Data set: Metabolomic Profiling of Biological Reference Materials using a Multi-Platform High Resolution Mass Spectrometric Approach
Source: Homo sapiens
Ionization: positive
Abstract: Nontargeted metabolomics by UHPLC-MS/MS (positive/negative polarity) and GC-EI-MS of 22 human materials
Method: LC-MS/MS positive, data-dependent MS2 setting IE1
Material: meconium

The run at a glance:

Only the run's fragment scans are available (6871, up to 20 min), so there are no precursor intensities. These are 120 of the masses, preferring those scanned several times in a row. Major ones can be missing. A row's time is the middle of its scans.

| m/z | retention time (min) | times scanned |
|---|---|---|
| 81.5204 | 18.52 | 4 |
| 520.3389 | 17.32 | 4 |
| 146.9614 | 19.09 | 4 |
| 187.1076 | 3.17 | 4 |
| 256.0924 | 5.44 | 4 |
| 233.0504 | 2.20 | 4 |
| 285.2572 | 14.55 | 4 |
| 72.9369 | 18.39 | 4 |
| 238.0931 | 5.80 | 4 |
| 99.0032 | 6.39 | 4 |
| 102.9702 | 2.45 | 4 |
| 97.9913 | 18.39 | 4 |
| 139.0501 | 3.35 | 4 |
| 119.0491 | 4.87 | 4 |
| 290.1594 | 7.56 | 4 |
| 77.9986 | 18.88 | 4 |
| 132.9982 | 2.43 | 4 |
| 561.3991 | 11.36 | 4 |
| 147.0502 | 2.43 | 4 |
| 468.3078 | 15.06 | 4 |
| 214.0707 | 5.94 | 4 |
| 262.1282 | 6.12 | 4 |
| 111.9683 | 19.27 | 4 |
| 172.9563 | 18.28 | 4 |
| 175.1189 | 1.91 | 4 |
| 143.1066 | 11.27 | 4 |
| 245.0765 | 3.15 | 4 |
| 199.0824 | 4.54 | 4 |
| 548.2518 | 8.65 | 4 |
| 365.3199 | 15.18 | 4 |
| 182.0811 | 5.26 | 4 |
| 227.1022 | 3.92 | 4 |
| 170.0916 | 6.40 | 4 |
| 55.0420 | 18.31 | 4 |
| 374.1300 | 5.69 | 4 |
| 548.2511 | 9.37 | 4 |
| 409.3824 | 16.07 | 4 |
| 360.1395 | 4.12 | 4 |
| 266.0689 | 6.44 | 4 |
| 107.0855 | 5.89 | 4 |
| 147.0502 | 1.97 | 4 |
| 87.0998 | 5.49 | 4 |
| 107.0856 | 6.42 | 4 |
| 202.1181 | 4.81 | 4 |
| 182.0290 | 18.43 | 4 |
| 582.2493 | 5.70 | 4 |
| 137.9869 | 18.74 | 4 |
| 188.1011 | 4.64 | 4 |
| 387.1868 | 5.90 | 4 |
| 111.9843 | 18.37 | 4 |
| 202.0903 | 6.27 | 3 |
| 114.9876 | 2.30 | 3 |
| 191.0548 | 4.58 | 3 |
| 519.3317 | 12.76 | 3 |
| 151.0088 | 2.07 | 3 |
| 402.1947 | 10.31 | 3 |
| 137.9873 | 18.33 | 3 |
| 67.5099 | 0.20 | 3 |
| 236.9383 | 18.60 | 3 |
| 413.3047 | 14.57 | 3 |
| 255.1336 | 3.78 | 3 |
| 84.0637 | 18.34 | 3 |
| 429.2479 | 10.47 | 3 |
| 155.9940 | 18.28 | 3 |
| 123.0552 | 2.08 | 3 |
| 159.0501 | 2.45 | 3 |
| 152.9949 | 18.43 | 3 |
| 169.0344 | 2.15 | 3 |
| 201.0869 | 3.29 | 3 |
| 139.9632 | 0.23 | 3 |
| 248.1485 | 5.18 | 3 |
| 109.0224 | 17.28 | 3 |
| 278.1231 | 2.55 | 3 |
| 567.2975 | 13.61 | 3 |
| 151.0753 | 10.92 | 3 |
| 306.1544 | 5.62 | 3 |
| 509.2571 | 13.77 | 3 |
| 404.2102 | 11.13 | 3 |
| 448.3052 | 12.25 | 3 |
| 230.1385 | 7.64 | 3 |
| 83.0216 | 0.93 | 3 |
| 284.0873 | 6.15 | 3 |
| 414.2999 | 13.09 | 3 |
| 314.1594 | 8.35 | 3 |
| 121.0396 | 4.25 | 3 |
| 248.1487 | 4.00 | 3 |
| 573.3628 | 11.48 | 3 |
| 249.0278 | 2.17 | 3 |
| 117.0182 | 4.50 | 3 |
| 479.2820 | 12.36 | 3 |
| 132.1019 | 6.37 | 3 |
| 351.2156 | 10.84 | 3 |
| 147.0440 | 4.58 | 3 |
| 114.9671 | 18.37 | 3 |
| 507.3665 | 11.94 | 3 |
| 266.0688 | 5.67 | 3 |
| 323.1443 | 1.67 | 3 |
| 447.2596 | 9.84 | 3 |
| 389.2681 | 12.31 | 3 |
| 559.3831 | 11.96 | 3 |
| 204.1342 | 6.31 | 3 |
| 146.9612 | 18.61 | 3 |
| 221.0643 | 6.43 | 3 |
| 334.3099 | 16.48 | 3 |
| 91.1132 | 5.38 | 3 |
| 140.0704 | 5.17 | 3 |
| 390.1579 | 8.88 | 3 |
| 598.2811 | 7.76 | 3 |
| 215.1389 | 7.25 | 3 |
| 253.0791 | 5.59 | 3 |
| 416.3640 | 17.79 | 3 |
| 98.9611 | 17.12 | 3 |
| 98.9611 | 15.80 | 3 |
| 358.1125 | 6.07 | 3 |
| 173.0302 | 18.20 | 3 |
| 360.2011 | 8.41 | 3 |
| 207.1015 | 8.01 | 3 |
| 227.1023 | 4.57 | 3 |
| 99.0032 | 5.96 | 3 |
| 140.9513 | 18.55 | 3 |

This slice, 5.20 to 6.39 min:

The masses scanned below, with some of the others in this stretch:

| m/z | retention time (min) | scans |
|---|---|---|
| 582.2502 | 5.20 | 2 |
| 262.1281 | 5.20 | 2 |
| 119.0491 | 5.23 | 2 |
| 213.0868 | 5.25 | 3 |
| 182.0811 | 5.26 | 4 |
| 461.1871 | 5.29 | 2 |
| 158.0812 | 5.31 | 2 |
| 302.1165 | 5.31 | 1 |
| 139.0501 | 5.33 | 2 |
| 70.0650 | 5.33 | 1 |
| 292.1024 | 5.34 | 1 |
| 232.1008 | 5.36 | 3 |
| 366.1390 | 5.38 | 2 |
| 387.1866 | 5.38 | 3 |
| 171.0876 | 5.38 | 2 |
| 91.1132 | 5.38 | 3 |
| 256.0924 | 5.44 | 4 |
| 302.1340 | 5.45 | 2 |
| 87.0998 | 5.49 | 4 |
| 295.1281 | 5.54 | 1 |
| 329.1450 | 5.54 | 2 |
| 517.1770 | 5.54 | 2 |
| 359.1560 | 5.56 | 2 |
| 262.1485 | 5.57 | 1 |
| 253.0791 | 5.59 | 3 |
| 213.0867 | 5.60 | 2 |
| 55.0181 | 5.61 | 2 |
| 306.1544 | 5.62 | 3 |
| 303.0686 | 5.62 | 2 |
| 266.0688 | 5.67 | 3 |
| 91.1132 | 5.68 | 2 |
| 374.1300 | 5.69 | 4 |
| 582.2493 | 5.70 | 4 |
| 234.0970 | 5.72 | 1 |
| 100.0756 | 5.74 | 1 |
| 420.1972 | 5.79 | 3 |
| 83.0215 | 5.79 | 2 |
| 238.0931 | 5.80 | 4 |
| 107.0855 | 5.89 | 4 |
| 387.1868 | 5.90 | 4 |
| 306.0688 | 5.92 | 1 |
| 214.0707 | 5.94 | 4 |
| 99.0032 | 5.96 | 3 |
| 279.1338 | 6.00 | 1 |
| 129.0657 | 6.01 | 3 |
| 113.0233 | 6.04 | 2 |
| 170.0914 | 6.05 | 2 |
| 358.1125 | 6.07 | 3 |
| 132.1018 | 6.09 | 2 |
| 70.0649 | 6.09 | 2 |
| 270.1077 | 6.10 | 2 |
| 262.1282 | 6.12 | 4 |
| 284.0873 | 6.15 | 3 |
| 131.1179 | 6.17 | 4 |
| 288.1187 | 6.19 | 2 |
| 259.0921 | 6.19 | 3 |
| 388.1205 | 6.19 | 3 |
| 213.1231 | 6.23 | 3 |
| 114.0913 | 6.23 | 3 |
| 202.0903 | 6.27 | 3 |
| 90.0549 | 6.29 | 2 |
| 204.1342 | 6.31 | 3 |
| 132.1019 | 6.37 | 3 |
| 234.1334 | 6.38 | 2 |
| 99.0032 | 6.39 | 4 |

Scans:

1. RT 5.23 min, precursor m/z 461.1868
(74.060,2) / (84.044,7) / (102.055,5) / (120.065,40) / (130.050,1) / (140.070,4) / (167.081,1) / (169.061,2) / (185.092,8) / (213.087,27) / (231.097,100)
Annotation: The ion is C18H29N4O10+. Likely class: Carboxylic acids and derivatives.
Peaks:
- 231.097: C9H15N2O5+
- 213.087: C9H13N2O4+
- 185.092: C8H13N2O3+
- 140.070: C7H10NO2+
- 120.065: C4H10NO3+
- 102.055: C4H8NO2+
- 84.044: C4H6NO+

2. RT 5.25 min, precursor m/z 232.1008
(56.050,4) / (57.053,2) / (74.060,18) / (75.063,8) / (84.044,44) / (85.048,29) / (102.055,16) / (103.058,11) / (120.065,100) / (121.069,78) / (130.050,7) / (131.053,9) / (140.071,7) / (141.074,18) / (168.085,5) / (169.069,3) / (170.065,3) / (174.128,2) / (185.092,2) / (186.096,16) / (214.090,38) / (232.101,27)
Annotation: The ion is C9H15N2O5+. The selected precursor is its M+1 isotope peak.

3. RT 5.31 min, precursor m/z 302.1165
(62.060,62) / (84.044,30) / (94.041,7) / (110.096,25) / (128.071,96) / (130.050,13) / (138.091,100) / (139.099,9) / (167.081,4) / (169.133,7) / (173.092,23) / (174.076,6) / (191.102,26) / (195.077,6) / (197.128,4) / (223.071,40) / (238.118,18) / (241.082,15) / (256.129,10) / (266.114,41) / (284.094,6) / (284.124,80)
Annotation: By mass alone: 174.076 C7H12NO4+, 173.092 C7H13N2O3+, 169.133 C9H17N2O+, 138.091 C8H12NO+, 130.050 C5H8NO3+, 128.071 C6H10NO2+, 110.096 C7H12N+, 84.044 C4H6NO+, 62.060 C2H8NO+.

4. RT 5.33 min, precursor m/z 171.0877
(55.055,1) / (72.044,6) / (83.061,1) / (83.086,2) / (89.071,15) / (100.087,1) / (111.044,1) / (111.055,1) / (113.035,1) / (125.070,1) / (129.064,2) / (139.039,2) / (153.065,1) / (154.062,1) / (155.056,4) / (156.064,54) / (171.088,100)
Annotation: The ion is C6H11N4O2+.
Peaks:
- 171.088: precursor
- 156.064: C5H8N4O2+•
- 155.056: C5H7N4O2+
- 89.071: C3H9N2O+
- 72.044: C3H6NO+

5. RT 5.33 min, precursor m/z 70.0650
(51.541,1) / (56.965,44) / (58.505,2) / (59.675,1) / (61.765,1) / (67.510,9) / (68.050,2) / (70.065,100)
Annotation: The ion is C4H8N+. This ion alone may not settle the call.

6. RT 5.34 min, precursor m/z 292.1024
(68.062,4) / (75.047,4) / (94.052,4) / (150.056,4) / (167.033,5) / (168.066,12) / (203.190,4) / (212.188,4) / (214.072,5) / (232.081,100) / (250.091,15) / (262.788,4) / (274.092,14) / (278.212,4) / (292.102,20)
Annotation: The ion is C11H18NO8+.
Peaks:
- 292.102: precursor
- 274.092: C11H16NO7+
- 250.091: C9H16NO7+
- 232.081: C9H14NO6+
- 214.072: C9H12NO5+
- 168.066: C8H10NO3+
- 167.033: C8H7O4+

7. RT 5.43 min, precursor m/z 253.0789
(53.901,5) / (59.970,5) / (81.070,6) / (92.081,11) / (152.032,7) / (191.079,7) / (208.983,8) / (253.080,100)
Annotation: The ion is C9H14N2NaO5+. This ion alone may not settle the call.

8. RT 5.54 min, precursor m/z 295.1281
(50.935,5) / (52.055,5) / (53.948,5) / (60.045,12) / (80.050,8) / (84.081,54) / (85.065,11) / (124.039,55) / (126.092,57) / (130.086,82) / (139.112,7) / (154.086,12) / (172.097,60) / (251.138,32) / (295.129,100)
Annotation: Likely formula C14H18N2O5 ([M+H]+, ion C14H19N2O5+). Likely class: Carboxylic acids and derivatives.
Peaks:
- 295.129: precursor
- 251.138: C13H19N2O3+
- 172.097: C8H14NO3+
- 154.086: C8H12NO2+
- 139.112: C9H15O+
- 130.086: C6H12NO2+
- 126.092: C7H12NO+
- 124.039: C6H6NO2+
- 85.065: C5H9O+
- 84.081: C5H10N+
- 80.050: C5H6N+
- 60.045: C2H6NO+
Ranked candidates for C14H18N2O5 [M+H]+:
- 16% CC(=O)NC(CCCC[n+]1cccc(C(=O)[O-])c1)C(=O)O (in silico)
- 84% something else

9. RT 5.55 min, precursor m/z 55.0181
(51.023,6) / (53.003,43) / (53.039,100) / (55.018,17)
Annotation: The ion is C3H3O+. Possibly formed in the source.

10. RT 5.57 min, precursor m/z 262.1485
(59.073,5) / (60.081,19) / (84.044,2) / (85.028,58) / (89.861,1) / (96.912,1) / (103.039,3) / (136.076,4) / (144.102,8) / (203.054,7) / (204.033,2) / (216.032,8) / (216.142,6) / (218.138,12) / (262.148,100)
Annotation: By mass alone: 144.102 C7H14NO2+, 103.039 C4H7O3+, 85.028 C4H5O2+, 60.081 C3H10N+.

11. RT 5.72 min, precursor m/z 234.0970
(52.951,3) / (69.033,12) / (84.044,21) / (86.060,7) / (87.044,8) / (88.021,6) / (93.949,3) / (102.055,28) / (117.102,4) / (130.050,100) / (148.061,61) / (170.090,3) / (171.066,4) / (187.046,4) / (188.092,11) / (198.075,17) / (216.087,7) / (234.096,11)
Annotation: Likely formula C9H15NO6 ([M+H]+, ion C9H16NO6+). Likely class: Carboxylic acids and derivatives.
Peaks:
- 234.096: precursor
- 216.087: C9H14NO5+
- 198.075: C9H12NO4+
- 188.092: C8H14NO4+
- 171.066: C8H11O4+
- 148.061: C5H10NO4+
- 130.050: C5H8NO3+
- 102.055: C4H8NO2+
- 87.044: C4H7O2+
- 86.060: C4H8NO+
- 84.044: C4H6NO+
- 69.033: C4H5O+
Ranked candidates for C9H15NO6 [M+H]+:
- 17% 2-(4-hydroxybutanoylamino)pentanedioic acid, O=C(O)CCC(NC(=O)CCCO)C(=O)O
- 5% 2-(3-hydroxybutanoylamino)pentanedioic acid, CC(O)CC(=O)NC(CCC(=O)O)C(=O)O (in silico)
- 78% something else

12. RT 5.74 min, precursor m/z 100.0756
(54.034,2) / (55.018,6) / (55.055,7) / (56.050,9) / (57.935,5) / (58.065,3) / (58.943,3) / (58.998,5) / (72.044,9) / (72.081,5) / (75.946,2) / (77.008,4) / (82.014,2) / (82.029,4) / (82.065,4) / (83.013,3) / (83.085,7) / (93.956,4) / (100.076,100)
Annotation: The ion is C5H10NO+.
Peaks:
- 100.076: precursor
- 82.065: C5H8N+
- 72.081: C4H10N+
- 72.044: C3H6NO+
- 58.065: C3H8N+
- 56.050: C3H6N+
- 55.055: C4H7+
- 55.018: C3H3O+
- 54.034: C3H4N+

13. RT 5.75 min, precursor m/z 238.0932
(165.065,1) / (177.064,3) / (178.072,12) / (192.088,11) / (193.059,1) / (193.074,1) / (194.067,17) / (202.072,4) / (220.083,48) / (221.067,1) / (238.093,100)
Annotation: Biopterin, C9H11N5O3, [M+H]+, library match (level 2). SMILES CC(O)C(O)c1cnc2[nH]c(N)nc(=O)c2n1 A positional isomer or stereoisomer could give the same spectrum. (Organoheterocyclic compounds / Pteridines and derivatives).
Peaks:
- 238.093: precursor
- 220.083: C9H10N5O2+
- 202.072: C9H8N5O+
- 194.067: C7H8N5O2+
- 192.088: C8H10N5O+
- 178.072: C7H8N5O+

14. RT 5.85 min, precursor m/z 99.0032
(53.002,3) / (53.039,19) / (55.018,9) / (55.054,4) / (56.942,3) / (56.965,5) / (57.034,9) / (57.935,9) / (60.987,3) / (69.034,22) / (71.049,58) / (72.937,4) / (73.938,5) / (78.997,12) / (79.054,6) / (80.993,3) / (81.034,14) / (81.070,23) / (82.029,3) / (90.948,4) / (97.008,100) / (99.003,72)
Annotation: Precursor loses HF to 78.997.

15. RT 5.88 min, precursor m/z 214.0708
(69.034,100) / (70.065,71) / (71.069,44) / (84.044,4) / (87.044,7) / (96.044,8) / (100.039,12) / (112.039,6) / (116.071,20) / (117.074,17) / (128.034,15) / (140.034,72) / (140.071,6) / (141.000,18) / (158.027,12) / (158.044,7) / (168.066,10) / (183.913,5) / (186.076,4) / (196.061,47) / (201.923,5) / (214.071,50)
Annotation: The ion is C9H12NO5+.
Peaks:
- 214.071: precursor
- 196.061: C9H10NO4+
- 168.066: C8H10NO3+
- 158.044: C6H8NO4+
- 140.071: C7H10NO2+
- 140.034: C6H6NO3+
- 128.034: C5H6NO3+
- 116.071: C5H10NO2+
- 112.039: C5H6NO2+
- 100.039: C4H6NO2+
- 96.044: C5H6NO+
- 87.044: C4H7O2+
- 84.044: C4H6NO+
- 70.065: C4H8N+
- 69.034: C4H5O+

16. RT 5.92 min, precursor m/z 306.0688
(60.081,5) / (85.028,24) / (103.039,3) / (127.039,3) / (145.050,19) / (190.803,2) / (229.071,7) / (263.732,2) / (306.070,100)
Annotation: Ion formula probably C11H13N3NaO6+. This ion alone may not settle the call.
Peaks:
- 306.070: precursor
- 229.071: C10H13O6+
- 145.050: C6H9O4+
- 127.039: C6H7O3+
- 103.039: C4H7O3+
- 85.028: C4H5O2+
- 60.081: C3H10N+

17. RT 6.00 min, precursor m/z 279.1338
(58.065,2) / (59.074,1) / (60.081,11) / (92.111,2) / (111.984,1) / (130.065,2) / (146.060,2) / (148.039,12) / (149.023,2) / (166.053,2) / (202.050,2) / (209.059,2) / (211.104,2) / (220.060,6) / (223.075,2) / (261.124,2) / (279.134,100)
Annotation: The ion is C14H19N2O4+.
Peaks:
- 279.134: precursor
- 261.124: C14H17N2O3+
- 220.060: C11H10NO4+
- 202.050: C11H8NO3+
- 166.053: C11H6N2+•
- 149.023: C8H5O3+
- 148.039: C8H6NO2+
- 146.060: C9H8NO+
- 130.065: C9H8N+
- 60.081: C3H10N+
- 58.065: C3H8N+

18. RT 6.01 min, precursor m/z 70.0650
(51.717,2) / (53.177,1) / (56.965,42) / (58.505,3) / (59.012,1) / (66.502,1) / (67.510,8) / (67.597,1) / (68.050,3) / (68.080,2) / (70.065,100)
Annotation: Ion formula probably C4H8N+.

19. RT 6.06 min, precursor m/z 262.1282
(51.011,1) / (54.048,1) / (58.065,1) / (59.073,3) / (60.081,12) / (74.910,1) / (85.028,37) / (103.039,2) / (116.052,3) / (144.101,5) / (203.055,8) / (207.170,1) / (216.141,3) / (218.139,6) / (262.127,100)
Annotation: Fragments are those of a acylcarnitine. Mass fits CAR 4:1;O2, C11H19NO6, as [M+H]+. The places of the oxygens and of any double bond are not determined.
Peaks:
- 262.127: precursor
- 218.139: C10H20NO4+
- 203.055: C8H11O6+
- 144.101: C7H14NO2+
- 103.039: C4H7O3+
- 85.028: C4H5O2+
- 60.081: C3H10N+

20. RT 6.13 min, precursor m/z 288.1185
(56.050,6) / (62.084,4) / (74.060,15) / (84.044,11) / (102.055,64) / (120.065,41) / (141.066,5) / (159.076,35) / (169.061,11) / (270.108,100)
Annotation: The ion is C11H18N3O6+.
Peaks:
- 270.108: C11H16N3O5+
- 169.061: C7H9N2O3+
- 159.076: C6H11N2O3+
- 141.066: C6H9N2O2+
- 120.065: C4H10NO3+
- 102.055: C4H8NO2+
- 84.044: C4H6NO+
- 74.060: C3H8NO+
- 56.050: C3H6N+
Ranked candidates for C11H19N3O7 [M+H-H2O]+:
- 14% Glu-Gly-Thr, CC(O)C(NC(=O)CNC(=O)C(N)CCC(=O)O)C(=O)O
- 86% something else

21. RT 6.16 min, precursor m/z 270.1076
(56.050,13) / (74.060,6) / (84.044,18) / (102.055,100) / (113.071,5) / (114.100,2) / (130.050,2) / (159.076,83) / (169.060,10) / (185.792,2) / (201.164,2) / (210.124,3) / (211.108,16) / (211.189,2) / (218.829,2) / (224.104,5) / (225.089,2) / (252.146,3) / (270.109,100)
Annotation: Ion formula probably C11H16N3O5+. This ion alone may not settle the call.
Peaks:
- 270.109: precursor
- 211.108: C10H15N2O3+
- 169.060: C7H9N2O3+
- 159.076: C6H11N2O3+
- 113.071: C5H9N2O+
- 102.055: C4H8NO2+
- 84.044: C4H6NO+
- 74.060: C3H8NO+
- 56.050: C3H6N+

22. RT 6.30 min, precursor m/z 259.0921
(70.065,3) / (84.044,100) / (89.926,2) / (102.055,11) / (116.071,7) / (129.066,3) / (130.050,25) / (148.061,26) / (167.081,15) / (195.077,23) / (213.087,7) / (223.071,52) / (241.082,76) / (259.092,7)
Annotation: Tentatively Glu-glu, NC(CCC(=O)O)C(=O)NC(CCC(=O)O)C(=O)O or a related isomer (C10H16N2O7, [M+H-H2O]+). Likely class: Carboxylic acids and derivatives.
Peaks:
- 259.092: precursor
- 241.082: C10H13N2O5+
- 223.071: C10H11N2O4+
- 213.087: C9H13N2O4+
- 195.077: C9H11N2O3+
- 167.081: C8H11N2O2+
- 148.061: C5H10NO4+
- 130.050: C5H8NO3+
- 116.071: C5H10NO2+
- 102.055: C4H8NO2+
- 84.044: C4H6NO+

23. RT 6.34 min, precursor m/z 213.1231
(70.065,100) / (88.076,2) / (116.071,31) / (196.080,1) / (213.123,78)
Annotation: Tentatively Pro-Pro, O=C(O)C1CCCN1C(=O)C1CCCN1 or a related isomer (C10H16N2O3, [M+H]+). Likely class: Carboxylic acids and derivatives.
Peaks:
- 213.123: precursor
- 116.071: C5H10NO2+
- 70.065: C4H8N+

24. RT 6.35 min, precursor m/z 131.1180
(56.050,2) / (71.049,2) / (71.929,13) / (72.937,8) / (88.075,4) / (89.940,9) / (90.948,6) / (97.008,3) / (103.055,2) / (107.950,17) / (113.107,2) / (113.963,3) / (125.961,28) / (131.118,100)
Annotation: The ion is C6H15N2O+.

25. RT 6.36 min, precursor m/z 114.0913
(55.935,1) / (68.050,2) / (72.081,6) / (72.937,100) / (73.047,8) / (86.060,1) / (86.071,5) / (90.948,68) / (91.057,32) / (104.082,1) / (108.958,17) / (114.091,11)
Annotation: The ion is C6H12NO+. This ion alone may not settle the call. Some main peaks are unassigned, so the spectrum may be mixed.

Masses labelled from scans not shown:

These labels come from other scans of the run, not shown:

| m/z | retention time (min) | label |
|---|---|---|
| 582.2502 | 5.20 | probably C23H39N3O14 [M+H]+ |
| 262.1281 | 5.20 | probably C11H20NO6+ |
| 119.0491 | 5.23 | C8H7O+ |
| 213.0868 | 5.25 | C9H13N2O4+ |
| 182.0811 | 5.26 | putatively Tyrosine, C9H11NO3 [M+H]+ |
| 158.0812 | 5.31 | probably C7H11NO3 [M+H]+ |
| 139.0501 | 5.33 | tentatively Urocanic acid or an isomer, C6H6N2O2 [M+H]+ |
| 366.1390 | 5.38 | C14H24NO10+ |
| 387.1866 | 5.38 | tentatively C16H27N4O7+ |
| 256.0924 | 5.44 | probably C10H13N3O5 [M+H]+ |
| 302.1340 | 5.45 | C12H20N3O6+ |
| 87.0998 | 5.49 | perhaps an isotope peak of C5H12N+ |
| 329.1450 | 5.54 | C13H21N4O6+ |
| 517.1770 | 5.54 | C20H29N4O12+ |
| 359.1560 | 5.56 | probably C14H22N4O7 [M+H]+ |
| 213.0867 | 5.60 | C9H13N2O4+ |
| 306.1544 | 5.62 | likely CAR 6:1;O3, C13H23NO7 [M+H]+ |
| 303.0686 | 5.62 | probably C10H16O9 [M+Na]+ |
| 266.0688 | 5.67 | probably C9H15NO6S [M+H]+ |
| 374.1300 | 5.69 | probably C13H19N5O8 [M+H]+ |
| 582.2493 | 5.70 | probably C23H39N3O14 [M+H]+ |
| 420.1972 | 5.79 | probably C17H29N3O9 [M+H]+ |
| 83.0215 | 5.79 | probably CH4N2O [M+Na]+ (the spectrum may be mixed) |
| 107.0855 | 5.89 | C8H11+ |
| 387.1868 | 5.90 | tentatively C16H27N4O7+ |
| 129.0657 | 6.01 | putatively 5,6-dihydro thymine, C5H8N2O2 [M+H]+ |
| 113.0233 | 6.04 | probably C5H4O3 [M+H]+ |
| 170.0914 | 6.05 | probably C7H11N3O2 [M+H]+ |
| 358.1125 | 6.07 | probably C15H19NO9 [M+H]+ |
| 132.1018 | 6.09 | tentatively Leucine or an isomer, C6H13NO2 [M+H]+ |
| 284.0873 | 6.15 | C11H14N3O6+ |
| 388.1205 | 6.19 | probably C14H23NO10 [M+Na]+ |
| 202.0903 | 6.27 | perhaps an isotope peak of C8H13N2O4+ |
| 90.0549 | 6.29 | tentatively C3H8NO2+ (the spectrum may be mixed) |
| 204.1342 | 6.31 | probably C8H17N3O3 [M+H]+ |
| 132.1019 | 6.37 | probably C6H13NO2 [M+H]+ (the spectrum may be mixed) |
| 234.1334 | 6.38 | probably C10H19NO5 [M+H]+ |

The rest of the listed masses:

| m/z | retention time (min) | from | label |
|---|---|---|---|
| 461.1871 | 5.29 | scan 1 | C18H29N4O10+ |
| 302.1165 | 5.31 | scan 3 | no label |
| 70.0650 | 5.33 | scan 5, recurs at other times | probably C4H8N+ (perhaps background, or a peak's tail) |
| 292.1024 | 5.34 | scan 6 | C11H18NO8+ |
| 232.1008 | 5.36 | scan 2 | perhaps an isotope peak of C9H15N2O5+ |
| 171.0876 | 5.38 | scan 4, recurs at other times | C6H11N4O2+ (perhaps background, or a peak's tail) |
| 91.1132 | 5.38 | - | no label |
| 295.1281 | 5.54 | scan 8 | probably C14H18N2O5 [M+H]+ |
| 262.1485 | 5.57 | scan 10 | no label |
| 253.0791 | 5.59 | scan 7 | probably C9H14N2NaO5+ |
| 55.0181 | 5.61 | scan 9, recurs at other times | probably C3H3O+ (perhaps background, or a peak's tail) |
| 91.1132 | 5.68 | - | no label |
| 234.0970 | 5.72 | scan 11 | probably C9H15NO6 [M+H]+ |
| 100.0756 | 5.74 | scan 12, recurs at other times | C5H10NO+ (perhaps background, or a peak's tail) |
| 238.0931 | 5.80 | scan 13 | putatively Biopterin, C9H11N5O3 [M+H]+ |
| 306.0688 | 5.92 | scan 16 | tentatively C11H13N3NaO6+ |
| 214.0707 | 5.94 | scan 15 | C9H12NO5+ |
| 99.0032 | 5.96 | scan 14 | no label |
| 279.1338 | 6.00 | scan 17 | C14H19N2O4+ |
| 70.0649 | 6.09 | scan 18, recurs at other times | tentatively C4H8N+ (perhaps background, or a peak's tail) |
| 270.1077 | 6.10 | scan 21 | tentatively C11H16N3O5+ |
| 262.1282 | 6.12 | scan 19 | CAR 4:1;O2, C11H19NO6 [M+H]+ |
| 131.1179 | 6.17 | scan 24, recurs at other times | probably C6H15N2O+ (perhaps background, or a peak's tail) |
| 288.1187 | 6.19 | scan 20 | C11H18N3O6+ |
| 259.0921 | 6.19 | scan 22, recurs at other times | tentatively Glu-glu or an isomer, C10H16N2O7 [M+H-H2O]+ (perhaps background, or a peak's tail) |
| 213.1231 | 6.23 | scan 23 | tentatively Pro-Pro or an isomer, C10H16N2O3 [M+H]+ |
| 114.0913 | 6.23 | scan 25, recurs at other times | probably C6H12NO+ (the spectrum may be mixed) (perhaps background, or a peak's tail) |
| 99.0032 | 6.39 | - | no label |